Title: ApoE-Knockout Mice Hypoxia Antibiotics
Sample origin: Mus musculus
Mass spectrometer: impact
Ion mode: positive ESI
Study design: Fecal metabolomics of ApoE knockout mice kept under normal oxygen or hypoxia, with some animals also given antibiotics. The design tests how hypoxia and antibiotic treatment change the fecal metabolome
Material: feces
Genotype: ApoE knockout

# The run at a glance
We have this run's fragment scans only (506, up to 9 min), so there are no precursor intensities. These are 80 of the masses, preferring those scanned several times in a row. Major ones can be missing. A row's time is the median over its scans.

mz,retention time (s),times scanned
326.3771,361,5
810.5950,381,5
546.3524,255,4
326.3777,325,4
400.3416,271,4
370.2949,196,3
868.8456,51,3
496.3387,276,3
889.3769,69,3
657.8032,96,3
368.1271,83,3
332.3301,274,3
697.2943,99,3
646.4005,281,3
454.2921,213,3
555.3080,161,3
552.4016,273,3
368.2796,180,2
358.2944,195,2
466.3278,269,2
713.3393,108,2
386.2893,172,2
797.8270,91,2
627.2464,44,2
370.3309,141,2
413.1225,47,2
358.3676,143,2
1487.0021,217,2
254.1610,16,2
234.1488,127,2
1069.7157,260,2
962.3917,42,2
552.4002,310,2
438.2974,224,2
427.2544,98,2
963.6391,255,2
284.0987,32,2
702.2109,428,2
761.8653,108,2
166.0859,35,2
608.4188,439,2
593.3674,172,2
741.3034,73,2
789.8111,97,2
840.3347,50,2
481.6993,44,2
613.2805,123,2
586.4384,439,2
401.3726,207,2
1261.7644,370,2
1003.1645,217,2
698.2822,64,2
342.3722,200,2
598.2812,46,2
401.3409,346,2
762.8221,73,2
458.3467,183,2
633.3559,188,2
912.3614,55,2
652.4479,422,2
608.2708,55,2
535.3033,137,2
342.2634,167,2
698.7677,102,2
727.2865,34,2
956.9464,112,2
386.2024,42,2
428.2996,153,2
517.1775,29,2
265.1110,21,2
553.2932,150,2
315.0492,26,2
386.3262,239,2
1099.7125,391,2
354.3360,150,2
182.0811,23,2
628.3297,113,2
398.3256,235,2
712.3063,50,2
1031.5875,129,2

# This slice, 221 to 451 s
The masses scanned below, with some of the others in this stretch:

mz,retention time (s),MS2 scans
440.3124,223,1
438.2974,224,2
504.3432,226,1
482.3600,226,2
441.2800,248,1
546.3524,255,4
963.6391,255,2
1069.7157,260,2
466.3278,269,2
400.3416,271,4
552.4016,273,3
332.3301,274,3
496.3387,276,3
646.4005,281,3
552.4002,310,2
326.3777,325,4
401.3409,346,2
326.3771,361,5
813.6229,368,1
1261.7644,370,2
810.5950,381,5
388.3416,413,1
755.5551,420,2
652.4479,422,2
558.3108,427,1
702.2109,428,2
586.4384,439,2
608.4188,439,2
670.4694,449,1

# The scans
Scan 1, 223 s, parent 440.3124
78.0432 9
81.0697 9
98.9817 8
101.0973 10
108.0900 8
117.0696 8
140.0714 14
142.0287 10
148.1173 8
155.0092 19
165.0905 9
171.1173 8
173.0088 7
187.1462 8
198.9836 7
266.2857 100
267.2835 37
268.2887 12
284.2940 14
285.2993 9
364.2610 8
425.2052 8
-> Ion formula probably C21H47NO6P+.

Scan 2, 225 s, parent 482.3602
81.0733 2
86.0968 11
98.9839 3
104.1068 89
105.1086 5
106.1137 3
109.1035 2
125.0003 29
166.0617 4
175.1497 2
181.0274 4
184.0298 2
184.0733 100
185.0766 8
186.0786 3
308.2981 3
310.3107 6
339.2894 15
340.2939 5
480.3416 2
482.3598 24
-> C24H52NO6P, [M+H]+: LPC O-16:0 or an isomer (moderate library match).
Peaks: 86.0968 C5H12N+ | 98.9839 H4O4P+ | 104.1068 C5H14NO+ | 125.0003 C2H6O4P+ | 166.0617 C5H13NO3P+ | 184.0733 C5H15NO4P+ | 482.3598 precursor

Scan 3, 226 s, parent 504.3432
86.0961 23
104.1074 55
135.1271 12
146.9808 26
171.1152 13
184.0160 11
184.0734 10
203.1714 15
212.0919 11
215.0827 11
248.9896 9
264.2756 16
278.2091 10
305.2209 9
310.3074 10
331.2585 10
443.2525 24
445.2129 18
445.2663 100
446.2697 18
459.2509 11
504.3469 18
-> Appears at about the same time as scan 2, and together they fit one molecule, C24H52NO6P, as [M+H]+ there and [M+Na]+ here. A weak lead: LPC O-16:0, C24H52NO6P, [M+Na]+. (p = 0.59).
Peaks: 86.0961 C5H12N+ | 104.1074 C5H14NO+ | 146.9808 C2H5NaO4P+ | 445.2663 C21H43NaO6P+ loss of C3H9N | 504.3469 precursor

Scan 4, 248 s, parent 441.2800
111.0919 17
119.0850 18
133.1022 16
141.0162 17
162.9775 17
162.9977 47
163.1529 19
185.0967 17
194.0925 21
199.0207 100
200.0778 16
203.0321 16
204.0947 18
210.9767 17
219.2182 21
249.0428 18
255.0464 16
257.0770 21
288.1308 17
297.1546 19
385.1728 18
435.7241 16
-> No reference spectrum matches. No formula scored well. By mass alone: 119.0850 C9H11+, 111.0919 C6H11N2+.

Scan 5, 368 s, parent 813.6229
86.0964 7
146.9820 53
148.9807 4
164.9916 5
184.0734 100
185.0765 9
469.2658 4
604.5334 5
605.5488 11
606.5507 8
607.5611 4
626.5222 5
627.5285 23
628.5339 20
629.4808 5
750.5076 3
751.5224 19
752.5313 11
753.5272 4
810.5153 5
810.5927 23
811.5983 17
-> Ion formula probably C46H87NO8P+. What was isolated is the M+1 isotope of that ion. (p = 0.53)

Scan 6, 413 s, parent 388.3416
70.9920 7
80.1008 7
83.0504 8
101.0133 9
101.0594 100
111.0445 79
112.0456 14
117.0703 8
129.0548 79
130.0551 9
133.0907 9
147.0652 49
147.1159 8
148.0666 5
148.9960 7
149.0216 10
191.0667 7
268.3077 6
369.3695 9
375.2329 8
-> Tentatively Di(2-ethylhexyl) adipate, CCCCC(CC)COC(=O)CCCCC(=O)OCC(CC)CCCC (C22H42O4, [M+NH4]+). (p = 0.60).
Chance of each structure for C22H42O4 [M+NH4]+: Di(2-ethylhexyl) adipate, CCCCC(CC)COC(=O)CCCCC(=O)OCC(CC)CCCC (0.60) | Dioctyl adipate, CCCCCCCCOC(=O)CCCCC(=O)OCCCCCCCC (0.16) | dioctan-2-yl hexanedioate, CCCCCCC(C)OC(=O)CCCCC(=O)OC(C)CCCCCC (0.04) | not listed (0.20)
Peaks: 101.0594 C5H9O2+ | 111.0445 C6H7O2+ | 117.0703 C9H9+ | 129.0548 C6H9O3+ | 147.0652 C6H11O4+ | 147.1159 C11H15+

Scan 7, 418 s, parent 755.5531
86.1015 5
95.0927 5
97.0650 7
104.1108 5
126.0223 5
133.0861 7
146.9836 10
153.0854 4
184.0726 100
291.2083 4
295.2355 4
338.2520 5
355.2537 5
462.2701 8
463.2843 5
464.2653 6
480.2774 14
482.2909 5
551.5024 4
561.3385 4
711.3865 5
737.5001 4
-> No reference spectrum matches. No formula scored well. By mass alone: 133.0861 C6H13O3+, 97.0650 C6H9O+.

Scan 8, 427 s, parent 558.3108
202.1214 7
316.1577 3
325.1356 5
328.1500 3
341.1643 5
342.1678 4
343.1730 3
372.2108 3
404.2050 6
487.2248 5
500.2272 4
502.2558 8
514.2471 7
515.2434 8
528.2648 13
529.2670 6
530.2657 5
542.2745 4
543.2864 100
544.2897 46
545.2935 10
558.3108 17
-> Ion formula probably C37H40N3O2+. (p = 0.61).
Peaks: 202.1214 C13H16NO+ | 341.1643 C23H21N2O+ | 514.2471 C34H32N3O2+ loss of C3H8 | 528.2648 C35H34N3O2+ loss of C2H6 | 543.2864 C36H37N3O2+• | 558.3108 precursor

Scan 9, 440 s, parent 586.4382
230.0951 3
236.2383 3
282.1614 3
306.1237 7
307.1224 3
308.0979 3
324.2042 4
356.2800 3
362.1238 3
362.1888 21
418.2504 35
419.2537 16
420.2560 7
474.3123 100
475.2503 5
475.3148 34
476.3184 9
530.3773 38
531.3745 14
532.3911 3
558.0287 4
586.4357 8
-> C36H61NO3P+; most likely C36H60NO3P as [M+H]+. No structure assigned. (p = 0.80). Class: Benzene and substituted derivatives.
Chance of each structure for C36H60NO3P [M+H]+: CCCCN(CCCC)P(=O)(Oc1ccc(C(C)(C)C)cc1C(C)(C)C)Oc1ccc(C(C)(C)C)cc1C(C)(C)C (in silico) (0.11) | CC(C)(C)c1cc(C(C)(C)C)c(OP(N)(=O)Oc2c(C(C)(C)C)cc(C(C)(C)C)cc2C(C)(C)C)c(C(C)(C)C)c1 (in silico) (0.03) | not listed (0.86)
Peaks: 306.1237 C16H21NO3P+ | 362.1888 C20H29NO3P+ | 418.2504 C24H37NO3P+ | 474.3123 C28H45NO3P+ | 530.3773 C32H53NO3P+ loss of C4H8 | 586.4357 precursor

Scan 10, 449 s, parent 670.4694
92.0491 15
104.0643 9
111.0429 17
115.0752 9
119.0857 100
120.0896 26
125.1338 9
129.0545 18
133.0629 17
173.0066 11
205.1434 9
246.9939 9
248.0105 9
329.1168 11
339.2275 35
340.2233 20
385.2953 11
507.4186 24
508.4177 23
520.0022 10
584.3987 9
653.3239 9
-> Ion formula probably C40H64NO7+. This scan alone may not settle the call. (p = 0.72).
Peaks: 92.0491 C6H6N+ | 115.0752 C6H11O2+ | 119.0857 C9H11+ | 129.0545 C6H9O3+ | 205.1434 C10H21O4+ | 329.1168 C22H17O3+ | 340.2233 C19H32O5+• | 385.2953 C22H41O5+ | 507.4186 C35H55O2+

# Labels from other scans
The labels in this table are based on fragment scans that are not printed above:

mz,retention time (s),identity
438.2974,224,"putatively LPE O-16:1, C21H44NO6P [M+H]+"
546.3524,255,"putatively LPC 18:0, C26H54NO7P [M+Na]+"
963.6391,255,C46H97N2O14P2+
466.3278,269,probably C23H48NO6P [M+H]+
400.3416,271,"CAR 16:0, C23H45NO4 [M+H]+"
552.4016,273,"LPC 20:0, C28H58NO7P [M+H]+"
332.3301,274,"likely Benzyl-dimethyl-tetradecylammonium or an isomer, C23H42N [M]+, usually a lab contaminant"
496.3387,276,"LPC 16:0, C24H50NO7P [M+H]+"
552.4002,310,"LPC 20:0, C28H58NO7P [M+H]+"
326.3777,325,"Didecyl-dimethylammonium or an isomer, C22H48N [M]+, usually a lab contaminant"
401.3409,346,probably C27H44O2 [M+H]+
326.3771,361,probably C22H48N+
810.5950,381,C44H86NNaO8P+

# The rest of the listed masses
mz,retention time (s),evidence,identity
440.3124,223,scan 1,tentatively C21H47NO6P+
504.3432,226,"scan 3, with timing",probably [M+Na]+ of the molecule that gives 482.3600 (tentatively LPC O-16:0 or an isomer)
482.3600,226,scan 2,"tentatively LPC O-16:0 or an isomer, C24H52NO6P [M+H]+"
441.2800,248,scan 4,no label
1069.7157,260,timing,probably [2M+Na]+ of the molecule that gives 546.3524 (putatively LPC 18:0)
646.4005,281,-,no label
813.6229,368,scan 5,perhaps an isotope peak of C46H87NO8P+
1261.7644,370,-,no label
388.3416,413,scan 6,"tentatively Di(2-ethylhexyl) adipate, C22H42O4 [M+NH4]+, usually a lab contaminant"
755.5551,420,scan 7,no label
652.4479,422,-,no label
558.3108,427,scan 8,tentatively C37H40N3O2+
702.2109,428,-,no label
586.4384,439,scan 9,probably C36H60NO3P [M+H]+
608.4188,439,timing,probably [M+Na]+ of the molecule that gives 586.4384 (C36H60NO3P)
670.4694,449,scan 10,tentatively C40H64NO7+

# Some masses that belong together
- At 226 s, 2 masses probably come from one molecule, tentatively LPC O-16:0 or an isomer (C24H52NO6P): 482.3600 [M+H]+ and 504.3432 [M+Na]+.
- At 255 s, 2 masses probably come from one molecule, putatively LPC 18:0 (C26H54NO7P): 546.3524 [M+Na]+ and 1069.7157 [2M+Na]+.
- At 439 s, 2 masses probably come from one molecule, C36H60NO3P: 586.4384 [M+H]+ and 608.4188 [M+Na]+.